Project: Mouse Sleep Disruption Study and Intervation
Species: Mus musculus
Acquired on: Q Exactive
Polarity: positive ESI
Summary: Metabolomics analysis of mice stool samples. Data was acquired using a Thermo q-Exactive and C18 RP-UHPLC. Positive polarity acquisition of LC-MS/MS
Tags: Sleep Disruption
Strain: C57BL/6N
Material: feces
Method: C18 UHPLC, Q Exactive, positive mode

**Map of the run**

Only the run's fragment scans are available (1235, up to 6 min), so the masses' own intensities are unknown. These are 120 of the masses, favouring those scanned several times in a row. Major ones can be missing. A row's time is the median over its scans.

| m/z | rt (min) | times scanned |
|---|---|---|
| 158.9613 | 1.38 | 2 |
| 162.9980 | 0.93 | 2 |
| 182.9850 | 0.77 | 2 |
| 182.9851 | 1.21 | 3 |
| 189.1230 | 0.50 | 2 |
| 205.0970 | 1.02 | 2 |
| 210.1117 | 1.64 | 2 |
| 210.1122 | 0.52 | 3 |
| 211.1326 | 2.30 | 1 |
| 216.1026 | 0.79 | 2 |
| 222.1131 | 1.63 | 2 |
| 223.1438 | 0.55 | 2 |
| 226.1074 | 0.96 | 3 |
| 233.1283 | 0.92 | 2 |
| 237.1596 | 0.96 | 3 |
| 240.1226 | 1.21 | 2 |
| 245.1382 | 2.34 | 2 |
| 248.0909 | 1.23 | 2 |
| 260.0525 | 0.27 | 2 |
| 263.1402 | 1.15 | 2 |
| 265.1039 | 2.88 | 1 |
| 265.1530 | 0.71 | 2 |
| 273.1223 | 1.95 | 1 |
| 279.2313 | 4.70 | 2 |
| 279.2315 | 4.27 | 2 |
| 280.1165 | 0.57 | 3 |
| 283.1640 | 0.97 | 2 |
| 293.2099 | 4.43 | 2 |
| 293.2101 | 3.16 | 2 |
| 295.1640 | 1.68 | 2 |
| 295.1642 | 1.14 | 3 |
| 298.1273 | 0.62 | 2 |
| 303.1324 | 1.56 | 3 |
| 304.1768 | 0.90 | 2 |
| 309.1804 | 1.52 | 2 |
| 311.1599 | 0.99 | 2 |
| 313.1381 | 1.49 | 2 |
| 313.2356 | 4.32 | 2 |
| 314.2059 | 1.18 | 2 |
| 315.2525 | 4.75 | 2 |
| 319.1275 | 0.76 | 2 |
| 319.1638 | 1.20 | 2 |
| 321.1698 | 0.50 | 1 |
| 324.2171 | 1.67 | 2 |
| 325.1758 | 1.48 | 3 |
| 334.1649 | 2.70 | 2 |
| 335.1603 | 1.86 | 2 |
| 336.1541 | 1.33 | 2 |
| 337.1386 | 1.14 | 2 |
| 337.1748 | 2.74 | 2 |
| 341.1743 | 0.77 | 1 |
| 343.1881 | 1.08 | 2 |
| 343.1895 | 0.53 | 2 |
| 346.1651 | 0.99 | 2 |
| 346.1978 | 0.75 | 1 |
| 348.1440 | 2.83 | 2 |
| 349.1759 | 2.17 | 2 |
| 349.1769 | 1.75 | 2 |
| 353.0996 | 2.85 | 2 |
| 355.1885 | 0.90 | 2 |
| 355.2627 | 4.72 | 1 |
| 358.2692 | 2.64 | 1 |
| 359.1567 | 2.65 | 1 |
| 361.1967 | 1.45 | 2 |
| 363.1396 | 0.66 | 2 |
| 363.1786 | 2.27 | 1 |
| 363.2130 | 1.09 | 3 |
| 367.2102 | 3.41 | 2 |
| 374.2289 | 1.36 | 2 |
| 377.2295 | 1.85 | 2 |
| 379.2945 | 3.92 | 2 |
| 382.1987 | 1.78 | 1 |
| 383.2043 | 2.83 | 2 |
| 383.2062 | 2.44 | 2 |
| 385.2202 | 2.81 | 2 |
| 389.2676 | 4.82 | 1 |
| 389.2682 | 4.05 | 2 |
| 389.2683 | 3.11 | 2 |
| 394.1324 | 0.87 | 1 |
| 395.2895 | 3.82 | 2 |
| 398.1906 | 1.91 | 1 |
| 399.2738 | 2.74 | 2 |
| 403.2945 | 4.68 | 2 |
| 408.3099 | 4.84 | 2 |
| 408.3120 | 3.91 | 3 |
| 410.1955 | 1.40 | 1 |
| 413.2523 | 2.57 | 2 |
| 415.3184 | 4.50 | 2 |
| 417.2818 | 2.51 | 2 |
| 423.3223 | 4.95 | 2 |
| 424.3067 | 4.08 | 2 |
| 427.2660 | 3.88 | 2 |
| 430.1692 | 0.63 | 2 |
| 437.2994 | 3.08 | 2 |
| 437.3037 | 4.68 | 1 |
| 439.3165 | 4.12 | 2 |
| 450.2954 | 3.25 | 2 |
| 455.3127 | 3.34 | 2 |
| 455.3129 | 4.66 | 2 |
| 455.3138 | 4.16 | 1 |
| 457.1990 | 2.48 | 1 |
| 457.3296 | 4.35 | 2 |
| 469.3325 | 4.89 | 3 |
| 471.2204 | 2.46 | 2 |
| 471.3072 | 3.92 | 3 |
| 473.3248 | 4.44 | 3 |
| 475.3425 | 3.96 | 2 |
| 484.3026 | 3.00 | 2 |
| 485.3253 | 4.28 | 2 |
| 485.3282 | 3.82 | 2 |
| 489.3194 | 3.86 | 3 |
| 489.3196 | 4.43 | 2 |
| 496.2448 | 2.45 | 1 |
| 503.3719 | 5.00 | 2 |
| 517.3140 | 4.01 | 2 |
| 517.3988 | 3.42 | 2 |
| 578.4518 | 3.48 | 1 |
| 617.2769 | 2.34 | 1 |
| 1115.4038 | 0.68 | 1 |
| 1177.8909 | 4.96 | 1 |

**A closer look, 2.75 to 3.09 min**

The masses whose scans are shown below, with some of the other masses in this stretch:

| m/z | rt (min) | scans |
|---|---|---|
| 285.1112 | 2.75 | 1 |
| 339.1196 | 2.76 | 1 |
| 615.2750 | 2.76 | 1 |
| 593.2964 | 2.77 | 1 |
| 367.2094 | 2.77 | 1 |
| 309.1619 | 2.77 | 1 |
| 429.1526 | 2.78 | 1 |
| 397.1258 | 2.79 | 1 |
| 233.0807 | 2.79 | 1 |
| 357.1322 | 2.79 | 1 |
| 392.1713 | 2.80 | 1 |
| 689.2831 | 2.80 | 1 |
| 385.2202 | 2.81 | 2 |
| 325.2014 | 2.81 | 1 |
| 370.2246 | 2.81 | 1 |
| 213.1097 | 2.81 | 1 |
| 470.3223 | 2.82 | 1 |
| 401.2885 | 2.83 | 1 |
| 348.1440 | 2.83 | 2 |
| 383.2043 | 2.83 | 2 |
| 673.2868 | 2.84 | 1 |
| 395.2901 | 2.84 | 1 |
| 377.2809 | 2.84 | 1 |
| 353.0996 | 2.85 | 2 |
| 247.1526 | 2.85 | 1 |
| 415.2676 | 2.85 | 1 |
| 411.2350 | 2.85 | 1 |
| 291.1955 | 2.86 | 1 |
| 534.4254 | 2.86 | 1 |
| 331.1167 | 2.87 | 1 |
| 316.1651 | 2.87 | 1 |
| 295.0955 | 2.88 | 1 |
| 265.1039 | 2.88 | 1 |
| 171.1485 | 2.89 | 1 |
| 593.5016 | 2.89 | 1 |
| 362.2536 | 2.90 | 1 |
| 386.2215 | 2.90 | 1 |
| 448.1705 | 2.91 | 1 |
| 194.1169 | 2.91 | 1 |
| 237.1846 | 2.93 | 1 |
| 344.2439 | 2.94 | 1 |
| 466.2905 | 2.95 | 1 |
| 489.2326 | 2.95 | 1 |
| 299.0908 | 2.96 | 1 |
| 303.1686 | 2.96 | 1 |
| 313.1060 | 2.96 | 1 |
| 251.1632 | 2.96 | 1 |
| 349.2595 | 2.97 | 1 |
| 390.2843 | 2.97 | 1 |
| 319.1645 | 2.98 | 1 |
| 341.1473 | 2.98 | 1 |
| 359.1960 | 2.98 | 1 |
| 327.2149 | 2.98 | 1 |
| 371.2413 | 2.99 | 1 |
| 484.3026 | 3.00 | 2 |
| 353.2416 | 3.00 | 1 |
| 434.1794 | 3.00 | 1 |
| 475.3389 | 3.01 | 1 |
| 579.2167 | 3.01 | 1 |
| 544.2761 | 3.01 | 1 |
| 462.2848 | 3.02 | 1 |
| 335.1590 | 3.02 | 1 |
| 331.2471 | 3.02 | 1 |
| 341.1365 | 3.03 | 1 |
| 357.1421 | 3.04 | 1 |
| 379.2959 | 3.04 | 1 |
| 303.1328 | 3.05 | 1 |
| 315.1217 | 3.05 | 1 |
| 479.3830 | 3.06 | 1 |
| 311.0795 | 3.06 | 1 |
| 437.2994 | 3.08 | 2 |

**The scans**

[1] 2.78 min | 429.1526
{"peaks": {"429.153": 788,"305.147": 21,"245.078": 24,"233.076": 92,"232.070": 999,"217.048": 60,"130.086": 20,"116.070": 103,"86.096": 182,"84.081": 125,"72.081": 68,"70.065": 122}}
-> Small ions: 116.070 C5H10NO2+, 86.096 C5H12N+, 84.081 C5H10N+, 72.081 C4H10N+, 70.065 C4H8N+. Often a marker: 86.096 (leucine or isoleucine immonium); isomers are possible.

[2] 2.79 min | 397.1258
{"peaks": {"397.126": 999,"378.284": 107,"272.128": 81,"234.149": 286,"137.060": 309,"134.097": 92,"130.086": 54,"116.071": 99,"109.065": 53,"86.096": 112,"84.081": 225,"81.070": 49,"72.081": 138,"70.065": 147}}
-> Small ions: 134.097 C9H12N+, 130.086 C6H12NO2+, 116.071 C5H10NO2+, 86.096 C5H12N+, 84.081 C5H10N+, 81.070 C6H9+, 72.081 C4H10N+, 70.065 C4H8N+. Often a marker: 86.096 (leucine or isoleucine immonium), 84.081 (lysine or pipecolate immonium), 70.065 (proline immonium); isomers are possible.

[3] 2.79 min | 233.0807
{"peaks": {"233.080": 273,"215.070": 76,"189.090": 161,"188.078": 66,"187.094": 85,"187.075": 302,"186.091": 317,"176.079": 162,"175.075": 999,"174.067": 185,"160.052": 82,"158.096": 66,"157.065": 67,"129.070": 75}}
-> Ion C13H13O4+, likely [M+H]+ of C13H12O4; structure open.
Assigned peaks: m/z 129.070 C10H9+ | m/z 157.065 C11H9O+ (C2H4O3 lost) | m/z 174.067 C11H10O2+• | m/z 175.075 C11H11O2+ (C2H2O2 lost) | m/z 187.075 C12H11O2+ (CH2O2 lost) | m/z 189.090 C12H13O2+ (CO2 lost) | m/z 215.070 C13H11O3+ (H2O lost) | m/z 233.080 precursor

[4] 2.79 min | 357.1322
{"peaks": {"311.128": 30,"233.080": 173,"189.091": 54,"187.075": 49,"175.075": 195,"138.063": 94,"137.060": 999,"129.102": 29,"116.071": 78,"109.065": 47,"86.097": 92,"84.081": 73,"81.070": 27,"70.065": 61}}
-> [M+H]+ of C20H20O6; best candidate, uncertain: Conidendrin, COc1cc(C2c3cc(O)c(OC)cc3CC3C(=O)OCC32)ccc1O. Class: Lignan lactones.
Assigned peaks: m/z 109.065 C7H9O+ | m/z 137.060 C8H9O2+ | m/z 175.075 C11H11O2+ | m/z 187.075 C12H11O2+ | m/z 189.091 C12H13O2+ | m/z 233.080 C13H13O4+
Chance of each structure: 0.64 Conidendrin, COc1cc(C2c3cc(O)c(OC)cc3CC3C(=O)OCC32)ccc1O as [M+H]+ | 0.07 Nortrachelogenin, COc1cc(CC2COC(=O)C2(O)Cc2ccc(O)c(OC)c2)ccc1O as [M+H-H2O]+ | 0.29 not listed

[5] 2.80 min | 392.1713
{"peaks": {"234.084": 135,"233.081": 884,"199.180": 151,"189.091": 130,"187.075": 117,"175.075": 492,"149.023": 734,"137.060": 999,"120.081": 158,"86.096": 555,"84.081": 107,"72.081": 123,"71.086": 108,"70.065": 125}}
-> Precursor loses C8H13NO5 to 189.091. Small ions: 120.081 C8H10N+, 86.096 C5H12N+, 84.081 C5H10N+, 72.081 C4H10N+, 71.086 C5H11+, 70.065 C4H8N+. Often a marker: 120.081 (phenylalanine immonium), 86.096 (leucine or isoleucine immonium); isomers are possible.

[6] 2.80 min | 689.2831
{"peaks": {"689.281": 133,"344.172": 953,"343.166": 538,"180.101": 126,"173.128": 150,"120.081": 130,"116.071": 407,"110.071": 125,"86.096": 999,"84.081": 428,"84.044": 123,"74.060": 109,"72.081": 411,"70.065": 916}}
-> Small ions: 120.081 C8H10N+, 116.071 C5H10NO2+, 86.096 C5H12N+, 84.081 C5H10N+, 84.044 C4H6NO+, 74.060 C3H8NO+, 72.081 C4H10N+, 70.065 C4H8N+. Often a marker: 86.096 (leucine or isoleucine immonium), 84.081 (lysine or pipecolate immonium), 70.065 (proline immonium); isomers are possible.

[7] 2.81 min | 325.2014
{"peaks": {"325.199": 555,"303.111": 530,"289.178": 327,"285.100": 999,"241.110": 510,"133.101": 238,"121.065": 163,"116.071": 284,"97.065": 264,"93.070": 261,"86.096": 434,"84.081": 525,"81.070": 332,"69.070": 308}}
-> Small ions: 133.101 C10H13+, 116.071 C5H10NO2+, 97.065 C6H9O+, 93.070 C7H9+, 86.096 C5H12N+, 84.081 C5H10N+, 81.070 C6H9+, 69.070 C5H9+. Often a marker: 86.096 (leucine or isoleucine immonium), 84.081 (lysine or pipecolate immonium); isomers are possible.

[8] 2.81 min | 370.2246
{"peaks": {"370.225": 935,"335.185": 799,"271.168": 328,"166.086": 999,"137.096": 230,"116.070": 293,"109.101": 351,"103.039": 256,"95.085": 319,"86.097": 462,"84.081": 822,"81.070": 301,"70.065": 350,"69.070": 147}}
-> Small ions: 116.070 C5H10NO2+, 109.101 C8H13+, 103.039 C4H7O3+, 95.085 C7H11+, 86.097 C5H12N+, 84.081 C5H10N+, 81.070 C6H9+, 70.065 C4H8N+, 69.070 C5H9+. Often a marker: 86.097 (leucine or isoleucine immonium), 84.081 (lysine or pipecolate immonium), 70.065 (proline immonium); isomers are possible.

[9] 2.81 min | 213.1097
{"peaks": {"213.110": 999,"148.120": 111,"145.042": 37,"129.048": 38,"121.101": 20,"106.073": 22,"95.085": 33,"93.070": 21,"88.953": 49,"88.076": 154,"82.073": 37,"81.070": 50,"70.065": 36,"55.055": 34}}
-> Small ions: 88.076 C4H10NO+, 70.065 C4H8N+, 55.055 C4H7+. Often a marker: 70.065 (proline immonium); isomers are possible.

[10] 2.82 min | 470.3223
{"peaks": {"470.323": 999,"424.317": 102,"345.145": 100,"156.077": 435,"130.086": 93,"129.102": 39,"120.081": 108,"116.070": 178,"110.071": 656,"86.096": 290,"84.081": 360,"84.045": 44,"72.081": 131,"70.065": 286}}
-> Tentative composition C27H45NNaO4+. Another ion of the same compound would help confirm this.
Assigned peaks: m/z 70.065 C4H8N+ | m/z 72.081 C4H10N+ | m/z 84.045 C4H6NO+ | m/z 84.081 C5H10N+ | m/z 86.096 C5H12N+ | m/z 116.070 C5H10NO2+ | m/z 120.081 C8H10N+ | m/z 130.086 C6H12NO2+ | m/z 424.317 C26H43NNaO2+ (CH2O2 lost) | m/z 470.323 precursor

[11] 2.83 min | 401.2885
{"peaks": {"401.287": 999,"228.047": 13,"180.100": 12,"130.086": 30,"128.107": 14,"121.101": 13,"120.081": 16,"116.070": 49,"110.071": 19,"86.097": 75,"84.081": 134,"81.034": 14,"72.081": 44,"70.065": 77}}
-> Small ions: 121.101 C9H13+, 120.081 C8H10N+, 116.070 C5H10NO2+, 86.097 C5H12N+, 84.081 C5H10N+, 81.034 C5H5O+, 72.081 C4H10N+, 70.065 C4H8N+. Often a marker: 86.097 (leucine or isoleucine immonium), 84.081 (lysine or pipecolate immonium), 70.065 (proline immonium); isomers are possible. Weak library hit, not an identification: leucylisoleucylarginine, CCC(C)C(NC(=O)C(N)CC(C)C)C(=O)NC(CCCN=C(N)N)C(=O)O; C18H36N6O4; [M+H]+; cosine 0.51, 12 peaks.

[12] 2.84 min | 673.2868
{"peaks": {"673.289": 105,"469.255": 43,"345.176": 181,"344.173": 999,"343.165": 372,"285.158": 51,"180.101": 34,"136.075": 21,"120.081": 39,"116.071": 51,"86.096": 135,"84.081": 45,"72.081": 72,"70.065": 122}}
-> Tentative composition C34H42N4NaO9+. A better scan would help confirm this.
Assigned peaks: m/z 70.065 C4H8N+ | m/z 72.081 C4H10N+ | m/z 84.081 C5H10N+ | m/z 86.096 C5H12N+ | m/z 116.071 C5H10NO2+ | m/z 344.173 C20H23N3NaO+ | m/z 673.289 precursor

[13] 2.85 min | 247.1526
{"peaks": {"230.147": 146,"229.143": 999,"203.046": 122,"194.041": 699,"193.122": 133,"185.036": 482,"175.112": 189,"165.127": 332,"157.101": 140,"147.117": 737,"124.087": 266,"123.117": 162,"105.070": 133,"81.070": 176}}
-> Ion C12H23O5+, likely [M+H]+ of C12H22O5; structure open.
Assigned peaks: m/z 81.070 C6H9+ | m/z 105.070 C8H9+ | m/z 123.117 C9H15+ | m/z 147.117 C11H15+ | m/z 157.101 C12H13+ | m/z 165.127 C11H17O+ | m/z 175.112 C12H15O+ | m/z 193.122 C12H17O2+ (3 H2O lost) | m/z 229.143 C12H21O4+ (H2O lost)

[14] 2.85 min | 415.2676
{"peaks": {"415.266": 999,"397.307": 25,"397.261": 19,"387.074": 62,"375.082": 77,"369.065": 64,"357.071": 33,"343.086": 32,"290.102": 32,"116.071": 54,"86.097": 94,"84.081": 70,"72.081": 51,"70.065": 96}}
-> Small ions: 116.071 C5H10NO2+, 86.097 C5H12N+, 84.081 C5H10N+, 72.081 C4H10N+, 70.065 C4H8N+. Often a marker: 86.097 (leucine or isoleucine immonium), 84.081 (lysine or pipecolate immonium), 70.065 (proline immonium); isomers are possible.

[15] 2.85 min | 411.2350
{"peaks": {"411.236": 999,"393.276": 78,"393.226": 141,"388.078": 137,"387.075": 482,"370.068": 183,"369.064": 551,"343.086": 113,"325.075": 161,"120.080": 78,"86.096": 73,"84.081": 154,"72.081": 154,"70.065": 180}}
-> Precursor loses H2O to 393.226. Small ions: 120.080 C8H10N+, 86.096 C5H12N+, 84.081 C5H10N+, 72.081 C4H10N+, 70.065 C4H8N+. Often a marker: 84.081 (lysine or pipecolate immonium), 70.065 (proline immonium); isomers are possible.

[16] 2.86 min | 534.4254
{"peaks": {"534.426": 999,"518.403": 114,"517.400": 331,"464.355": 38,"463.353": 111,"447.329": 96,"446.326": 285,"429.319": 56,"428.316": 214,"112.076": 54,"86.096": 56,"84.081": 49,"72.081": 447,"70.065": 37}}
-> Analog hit: a known compound | CC(CCC(=O)NCCCNCCCCN)C1CCC2C3C(O)CC4CC(O)CCC4(C)C3CCC12C | [M+H]+ | delta +13.9793 | +O -H2. Formula C31H55N3O4, [M+H]+. The link is tentative.
Assigned peaks: m/z 72.081 C4H10N+ | m/z 84.081 C5H10N+ | m/z 112.076 C6H10NO+ | m/z 446.326 C27H44NO4+ (C4H12N2 lost) | m/z 517.400 C31H53N2O4+ (NH3 lost) | m/z 534.426 precursor

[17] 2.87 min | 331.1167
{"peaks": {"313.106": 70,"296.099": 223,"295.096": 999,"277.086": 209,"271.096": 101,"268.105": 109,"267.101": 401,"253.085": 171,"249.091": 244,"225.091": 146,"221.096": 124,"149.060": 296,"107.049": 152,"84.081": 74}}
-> Ion C18H19O6+, likely [M+H]+ of C18H18O6; structure open.
Assigned peaks: m/z 107.049 C7H7O+ | m/z 149.060 C9H9O2+ | m/z 221.096 C16H13O+ | m/z 225.091 C15H13O2+ | m/z 249.091 C17H13O2+ | m/z 253.085 C16H13O3+ (C2H6O3 lost) | m/z 267.101 C17H15O3+ (CH2O2 + H2O lost) | m/z 271.096 C16H15O4+ (C2H4O2 lost) | m/z 277.086 C18H13O3+ (3 H2O lost) | m/z 295.096 C18H15O4+ (2 H2O lost) | m/z 313.106 C18H17O5+ (H2O lost)
Chance of each structure for C18H18O6 [M+H]+: 0.26 O=C(O)CCc1ccc(O)c(-c2cc(CCC(=O)O)ccc2O)c1 | 0.08 O=C(O)CCc1ccc(Oc2cc(CCC(=O)O)ccc2O)cc1 | 0.66 not listed

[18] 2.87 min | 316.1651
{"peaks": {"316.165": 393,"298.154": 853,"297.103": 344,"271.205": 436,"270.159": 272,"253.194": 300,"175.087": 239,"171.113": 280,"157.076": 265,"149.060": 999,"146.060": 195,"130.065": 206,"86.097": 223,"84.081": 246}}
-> [M+H]+ of C17H21N3O3; probably CC(C)CC1NC(=O)C2CC3(O)c4ccccc4NC3N2C1=O or a near isomer. Class: Indoles and derivatives.
Assigned peaks: m/z 84.081 C5H10N+ | m/z 86.097 C5H12N+ | m/z 130.065 C9H8N+ | m/z 146.060 C9H8NO+ | m/z 149.060 C9H9O2+ | m/z 157.076 C10H9N2+ | m/z 171.113 C8H15N2O2+ | m/z 175.087 C10H11N2O+ | m/z 270.159 C16H20N3O+ (CH2O2 lost) | m/z 298.154 C17H20N3O2+ (H2O lost) | m/z 316.165 precursor
Chance of each structure for C17H21N3O3 [M+H]+: 0.35 CC(C)CC1NC(=O)C2CC3(O)c4ccccc4NC3N2C1=O | 0.04 CCC(C)C1NC(=O)C2CC3(O)c4ccccc4NC3N2C1=O (in silico) | 0.61 not listed

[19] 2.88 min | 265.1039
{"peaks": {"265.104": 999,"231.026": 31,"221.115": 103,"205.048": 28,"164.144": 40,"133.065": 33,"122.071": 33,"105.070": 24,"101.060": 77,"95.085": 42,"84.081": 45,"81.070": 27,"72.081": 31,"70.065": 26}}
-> Precursor loses CO2 to 221.115. Small ions: 122.071 C6H8N3+, 105.070 C8H9+, 95.085 C7H11+, 84.081 C5H10N+, 81.070 C6H9+, 72.081 C4H10N+, 70.065 C4H8N+. Often a marker: 84.081 (lysine or pipecolate immonium), 70.065 (proline immonium); isomers are possible. Tentative formulas, best first: C10H13N6O3+ 0.21.

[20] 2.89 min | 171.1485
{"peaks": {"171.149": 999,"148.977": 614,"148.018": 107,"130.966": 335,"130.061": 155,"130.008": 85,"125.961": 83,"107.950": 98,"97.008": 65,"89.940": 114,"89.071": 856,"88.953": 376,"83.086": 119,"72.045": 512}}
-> Ion formula C9H19N2O+; adduct and structure open.

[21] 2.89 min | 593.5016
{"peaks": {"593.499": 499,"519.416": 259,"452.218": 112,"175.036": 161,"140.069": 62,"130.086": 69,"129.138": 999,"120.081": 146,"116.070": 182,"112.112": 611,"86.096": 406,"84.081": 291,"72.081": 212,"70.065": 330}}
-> [M+H]+ of C34H64N4O4; probably CC(CCC(=O)NCCCNCCCCNCCCN)C1CCC2C3C(O)CC4CC(O)CCC4(C)C3CC(O)C12C or a near isomer. Class: Steroids and steroid derivatives.
Assigned peaks: m/z 70.065 C4H8N+ | m/z 72.081 C4H10N+ | m/z 84.081 C5H10N+ | m/z 86.096 C5H12N+ | m/z 112.112 C7H14N+ | m/z 116.070 C5H10NO2+ | m/z 120.081 C8H10N+ | m/z 129.138 C7H17N2+ | m/z 130.086 C6H12NO2+ | m/z 519.416 C31H55N2O4+ (C3H10N2 lost) | m/z 593.499 precursor
Chance of each structure for C34H64N4O4 [M+H]+: 0.18 CC(CCC(=O)NCCCNCCCCNCCCN)C1CCC2C3C(O)CC4CC(O)CCC4(C)C3CC(O)C12C | 0.10 CC(CCC(=O)NCCCNCCCCNCCCN)C1C(O)CC2C3C(O)CC4CC(O)CCC4(C)C3CCC21C (in silico) | 0.06 CC(CCC(=O)NCCCNCCCCNCCCN)C1CCC2C3C(O)C(O)C4CC(O)CCC4(C)C3CCC12C (in silico) | 0.03 CC(CCC(=O)O)C1CCC2C3C(O)CC4CC(NCCCNCCCCNCCCN)CCC4(C)C3CC(O)C12C | 0.63 not listed

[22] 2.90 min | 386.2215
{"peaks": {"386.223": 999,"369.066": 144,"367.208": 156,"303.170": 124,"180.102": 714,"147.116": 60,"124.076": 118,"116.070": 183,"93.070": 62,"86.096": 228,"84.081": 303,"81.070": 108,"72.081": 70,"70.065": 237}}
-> Small ions: 147.116 C11H15+, 116.070 C5H10NO2+, 93.070 C7H9+, 86.096 C5H12N+, 84.081 C5H10N+, 81.070 C6H9+, 72.081 C4H10N+, 70.065 C4H8N+. Often a marker: 86.096 (leucine or isoleucine immonium), 84.081 (lysine or pipecolate immonium), 70.065 (proline immonium); isomers are possible.

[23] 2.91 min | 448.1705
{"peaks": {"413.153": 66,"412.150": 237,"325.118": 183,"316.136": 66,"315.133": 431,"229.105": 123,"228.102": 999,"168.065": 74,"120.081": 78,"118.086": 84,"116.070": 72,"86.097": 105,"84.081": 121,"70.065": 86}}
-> Tentative composition C24H27NNaO6+. Another ion of the same compound would help confirm this.
Assigned peaks: m/z 70.065 C4H8N+ | m/z 84.081 C5H10N+ | m/z 86.097 C5H12N+ | m/z 116.070 C5H10NO2+ | m/z 118.086 C5H12NO2+ | m/z 120.081 C8H10N+ | m/z 168.065 C8H10NO3+ | m/z 228.102 C14H14NO2+ | m/z 325.118 C21H18NaO2+

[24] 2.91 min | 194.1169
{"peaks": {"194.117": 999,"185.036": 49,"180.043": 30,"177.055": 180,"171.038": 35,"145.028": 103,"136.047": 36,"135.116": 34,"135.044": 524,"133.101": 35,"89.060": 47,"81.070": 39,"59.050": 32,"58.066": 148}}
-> Tentative composition C11H16NO2+.
Assigned peaks: m/z 58.066 C3H8N+ | m/z 59.050 C3H7O+ | m/z 81.070 C6H9+ | m/z 133.101 C10H13+ (CH3NO2 lost) | m/z 135.044 C8H7O2+ (C3H9N lost) | m/z 135.116 C10H15+ (CHNO2 lost) | m/z 194.117 precursor
Chance of each structure for C11H16NO2 [M]+: 0.16 (4-carboxyphenyl)methyl-trimethylazanium, C[N+](C)(C)Cc1ccc(C(=O)O)cc1 | 0.84 not listed

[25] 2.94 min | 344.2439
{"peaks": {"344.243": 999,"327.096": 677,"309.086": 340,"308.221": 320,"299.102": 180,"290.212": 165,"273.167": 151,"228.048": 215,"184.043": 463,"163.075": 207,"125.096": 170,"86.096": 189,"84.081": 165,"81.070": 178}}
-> Tentative composition C18H34NO5+. A better scan would help confirm this.
Assigned peaks: m/z 81.070 C6H9+ | m/z 84.081 C5H10N+ | m/z 86.096 C5H12N+ | m/z 125.096 C8H13O+ | m/z 163.075 C10H11O2+ | m/z 290.212 C18H28NO2+ (3 H2O lost) | m/z 308.221 C18H30NO3+ (2 H2O lost) | m/z 344.243 precursor

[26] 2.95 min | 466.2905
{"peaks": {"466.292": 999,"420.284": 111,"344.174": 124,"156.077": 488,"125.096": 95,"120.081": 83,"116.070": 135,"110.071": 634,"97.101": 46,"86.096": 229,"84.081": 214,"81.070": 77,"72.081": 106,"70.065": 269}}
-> Tentative composition C24H40N3O6+.
Assigned peaks: m/z 70.065 C4H8N+ | m/z 72.081 C4H10N+ | m/z 81.070 C6H9+ | m/z 84.081 C5H10N+ | m/z 86.096 C5H12N+ | m/z 97.101 C7H13+ | m/z 110.071 C5H8N3+ | m/z 116.070 C5H10NO2+ | m/z 120.081 C8H10N+ | m/z 125.096 C8H13O+ | m/z 156.077 C6H10N3O2+ | m/z 420.284 C23H38N3O4+ (CH2O2 lost) | m/z 466.292 precursor

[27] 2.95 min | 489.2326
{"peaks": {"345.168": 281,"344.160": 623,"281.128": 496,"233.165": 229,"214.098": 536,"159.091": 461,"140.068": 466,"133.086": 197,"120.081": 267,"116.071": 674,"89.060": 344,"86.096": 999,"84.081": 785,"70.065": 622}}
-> Tentative composition C27H30N5O4+. The selected precursor is its M+1 isotope peak.

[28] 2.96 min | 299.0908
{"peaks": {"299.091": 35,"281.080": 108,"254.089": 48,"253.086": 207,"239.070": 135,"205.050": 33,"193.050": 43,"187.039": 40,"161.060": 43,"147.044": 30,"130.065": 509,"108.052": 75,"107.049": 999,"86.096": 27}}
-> Ion C17H15O5+, likely [M+H]+ of C17H14O5; structure open.
Assigned peaks: m/z 107.049 C7H7O+ | m/z 161.060 C10H9O2+ | m/z 193.050 C10H9O4+ | m/z 239.070 C15H11O3+ (C2H4O2 lost) | m/z 253.086 C16H13O3+ (CH2O2 lost) | m/z 281.080 C17H13O4+ (H2O lost) | m/z 299.091 precursor
Chance of each structure for C17H14O5 [M+H]+: 0.50 O=C1C=C(c2ccc(O)cc2O)C(Cc2ccc(O)cc2)O1 | 0.04 Eutypoid D, O=C1OCC(Cc2ccc(O)cc2)=C1c1cc(O)cc(O)c1 | 0.04 O=C(O)C=C1c2ccc(O)cc2OC1Cc1ccc(O)cc1 | 0.42 not listed

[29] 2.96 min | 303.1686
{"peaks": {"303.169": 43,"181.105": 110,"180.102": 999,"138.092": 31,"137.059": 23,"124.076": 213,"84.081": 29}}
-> Tentative composition C17H23N2O3+.
Assigned peaks: m/z 124.076 C7H10NO+ | m/z 180.102 C10H14NO2+ | m/z 303.169 precursor

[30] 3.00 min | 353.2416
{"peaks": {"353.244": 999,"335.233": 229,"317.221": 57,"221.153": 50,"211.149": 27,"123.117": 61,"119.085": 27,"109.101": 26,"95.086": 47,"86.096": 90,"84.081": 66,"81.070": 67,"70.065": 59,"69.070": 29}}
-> Tentative composition C19H33N2O4+.
Assigned peaks: m/z 69.070 C5H9+ | m/z 70.065 C4H8N+ | m/z 81.070 C6H9+ | m/z 84.081 C5H10N+ | m/z 86.096 C5H12N+ | m/z 95.086 C7H11+ | m/z 109.101 C8H13+ | m/z 119.085 C9H11+ | m/z 123.117 C9H15+ | m/z 211.149 C16H19+ | m/z 221.153 C14H21O2+ | m/z 317.221 C19H29N2O2+ (2 H2O lost) | m/z 335.233 C19H31N2O3+ (H2O lost) | m/z 353.244 precursor

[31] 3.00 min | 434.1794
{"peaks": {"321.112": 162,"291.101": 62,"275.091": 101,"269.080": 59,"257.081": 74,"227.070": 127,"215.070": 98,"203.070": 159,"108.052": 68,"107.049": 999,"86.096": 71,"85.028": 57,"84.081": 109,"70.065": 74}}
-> Ion C22H28NO8+, likely [M+NH4]+ of C22H24O8; structure open.
Assigned peaks: m/z 85.028 C4H5O2+ | m/z 107.049 C7H7O+ | m/z 203.070 C12H11O3+ | m/z 215.070 C13H11O3+ | m/z 227.070 C14H11O3+ | m/z 257.081 C15H13O4+ | m/z 269.080 C16H13O4+ | m/z 275.091 C15H15O5+ | m/z 291.101 C19H15O3+ | m/z 321.112 C20H17O4+

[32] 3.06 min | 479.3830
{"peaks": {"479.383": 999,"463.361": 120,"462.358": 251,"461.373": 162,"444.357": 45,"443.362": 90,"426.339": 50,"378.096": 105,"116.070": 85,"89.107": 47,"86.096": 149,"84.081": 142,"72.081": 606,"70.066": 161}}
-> Ion formula C28H51N2O4+; adduct and structure open.
Assigned peaks: m/z 70.066 C4H8N+ | m/z 72.081 C4H10N+ | m/z 84.081 C5H10N+ | m/z 86.096 C5H12N+ | m/z 89.107 C4H13N2+ | m/z 116.070 C5H10NO2+ | m/z 443.362 C28H47N2O2+ (2 H2O lost) | m/z 461.373 C28H49N2O3+ (H2O lost) | m/z 462.358 C28H48NO4+ (NH3 lost) | m/z 479.383 precursor

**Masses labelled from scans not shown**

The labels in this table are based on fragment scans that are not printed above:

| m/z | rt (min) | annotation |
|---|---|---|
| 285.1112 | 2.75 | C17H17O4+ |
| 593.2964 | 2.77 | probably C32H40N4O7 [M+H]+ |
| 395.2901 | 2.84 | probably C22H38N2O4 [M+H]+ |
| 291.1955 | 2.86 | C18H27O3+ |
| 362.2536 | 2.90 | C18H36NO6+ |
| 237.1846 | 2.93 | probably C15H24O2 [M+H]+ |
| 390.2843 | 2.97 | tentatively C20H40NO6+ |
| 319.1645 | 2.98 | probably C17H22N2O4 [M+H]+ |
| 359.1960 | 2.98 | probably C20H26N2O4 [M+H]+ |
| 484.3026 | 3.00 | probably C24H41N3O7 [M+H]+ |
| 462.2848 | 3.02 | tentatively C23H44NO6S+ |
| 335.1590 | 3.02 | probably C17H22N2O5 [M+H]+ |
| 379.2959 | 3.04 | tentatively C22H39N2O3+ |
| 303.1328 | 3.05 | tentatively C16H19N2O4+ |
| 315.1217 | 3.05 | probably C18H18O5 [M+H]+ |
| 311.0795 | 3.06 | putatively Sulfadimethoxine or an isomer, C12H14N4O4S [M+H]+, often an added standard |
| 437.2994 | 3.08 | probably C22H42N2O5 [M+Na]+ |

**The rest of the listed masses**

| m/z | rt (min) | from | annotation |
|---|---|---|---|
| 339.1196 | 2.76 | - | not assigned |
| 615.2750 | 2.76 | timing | probably [M+Na]+ of the molecule that gives 593.2964 (C32H40N4O7) |
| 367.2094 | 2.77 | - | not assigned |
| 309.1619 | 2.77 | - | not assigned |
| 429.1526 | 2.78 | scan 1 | not assigned |
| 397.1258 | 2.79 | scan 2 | not assigned |
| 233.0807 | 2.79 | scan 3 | probably C13H12O4 [M+H]+ |
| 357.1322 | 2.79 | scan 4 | tentatively Conidendrin, C20H20O6 [M+H]+ |
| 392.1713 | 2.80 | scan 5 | not assigned |
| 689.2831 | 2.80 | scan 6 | not assigned |
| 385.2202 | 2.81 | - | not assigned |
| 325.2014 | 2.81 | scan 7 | not assigned |
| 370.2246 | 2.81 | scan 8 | not assigned |
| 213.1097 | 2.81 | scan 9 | not assigned |
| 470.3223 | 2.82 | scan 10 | tentatively C27H45NNaO4+ |
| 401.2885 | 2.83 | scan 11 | not assigned |
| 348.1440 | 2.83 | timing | probably [M+NH4]+ of the molecule that gives 331.1167 (C18H18O6) |
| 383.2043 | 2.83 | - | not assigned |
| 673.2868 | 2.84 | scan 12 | tentatively C34H42N4NaO9+ |
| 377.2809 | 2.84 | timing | probably [M+H-H2O]+ of the molecule that gives 395.2901 (C22H38N2O4) |
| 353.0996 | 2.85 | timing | probably [M+Na]+ of the molecule that gives 331.1167 (C18H18O6) |
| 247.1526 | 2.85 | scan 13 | probably C12H22O5 [M+H]+ |
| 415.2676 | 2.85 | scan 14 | not assigned |
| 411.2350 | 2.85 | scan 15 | not assigned |
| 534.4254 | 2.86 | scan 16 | probably C31H55N3O4 [M+H]+ |
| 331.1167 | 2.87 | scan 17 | probably C18H18O6 [M+H]+ |
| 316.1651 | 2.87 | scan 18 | likely CC(C)CC1NC(=O)C2CC3(O)c4ccccc4NC3N2C1=O or an isomer, C17H21N3O3 [M+H]+ |
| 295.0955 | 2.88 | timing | probably [M+H-2H2O]+ of the molecule that gives 331.1167 (C18H18O6) |
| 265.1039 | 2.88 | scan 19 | not assigned |
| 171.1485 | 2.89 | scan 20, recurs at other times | probably C9H19N2O+ (perhaps background, or a peak's tail) |
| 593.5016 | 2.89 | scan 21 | likely CC(CCC(=O)NCCCNCCCCNCCCN)C1CCC2C3C(O)CC4CC(O)CCC4(C)C3CC(O)C12C or an isomer, C34H64N4O4 [M+H]+ |
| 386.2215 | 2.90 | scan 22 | not assigned |
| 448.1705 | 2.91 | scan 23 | tentatively C24H27NNaO6+ |
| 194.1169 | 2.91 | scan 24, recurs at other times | tentatively C11H16NO2+ (perhaps background, or a peak's tail) |
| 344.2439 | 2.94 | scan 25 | tentatively C18H34NO5+ |
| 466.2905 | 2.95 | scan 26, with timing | probably [M+H-H2O]+ of the molecule that gives 484.3026 (C24H41N3O7) |
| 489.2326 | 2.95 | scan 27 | perhaps an isotope peak of C27H30N5O4+ |
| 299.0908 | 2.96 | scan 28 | probably C17H14O5 [M+H]+ |
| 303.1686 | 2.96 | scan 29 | tentatively C17H23N2O3+ |
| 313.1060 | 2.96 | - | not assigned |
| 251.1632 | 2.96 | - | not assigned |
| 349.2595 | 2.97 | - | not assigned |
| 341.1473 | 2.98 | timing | probably [M+Na]+ of the molecule that gives 319.1645 (C17H22N2O4) |
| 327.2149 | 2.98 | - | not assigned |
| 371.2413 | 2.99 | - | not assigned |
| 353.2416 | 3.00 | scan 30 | tentatively C19H33N2O4+ |
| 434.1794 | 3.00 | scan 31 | probably C22H24O8 [M+NH4]+ |
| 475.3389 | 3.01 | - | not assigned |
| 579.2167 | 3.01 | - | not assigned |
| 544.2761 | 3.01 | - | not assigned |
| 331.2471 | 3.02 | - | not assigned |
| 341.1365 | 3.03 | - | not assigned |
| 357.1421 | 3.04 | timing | probably [M+Na]+ of the molecule that gives 335.1590 (C17H22N2O5) |
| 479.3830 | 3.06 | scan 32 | C28H51N2O4+ |

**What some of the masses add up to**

- At 2.77 min, 2 masses probably come from one molecule, C32H40N4O7: 593.2964 [M+H]+ and 615.2750 [M+Na]+.
- At 2.84 min, 2 masses probably come from one molecule, C22H38N2O4: 395.2901 [M+H]+ and 377.2809 [M+H-H2O]+.
- At 2.87 min, 4 masses probably come from one molecule, C18H18O6: 331.1167 [M+H]+, 353.0996 [M+Na]+, 348.1440 [M+NH4]+ and 295.0955 [M+H-2H2O]+.
- At 2.98 min, 2 masses probably come from one molecule, C17H22N2O4: 319.1645 [M+H]+ and 341.1473 [M+Na]+.
- At 3.00 min, 2 masses probably come from one molecule, C24H41N3O7: 484.3026 [M+H]+ and 466.2905 [M+H-H2O]+.
- At 3.02 min, 2 masses probably come from one molecule, C17H22N2O5: 335.1590 [M+H]+ and 357.1421 [M+Na]+.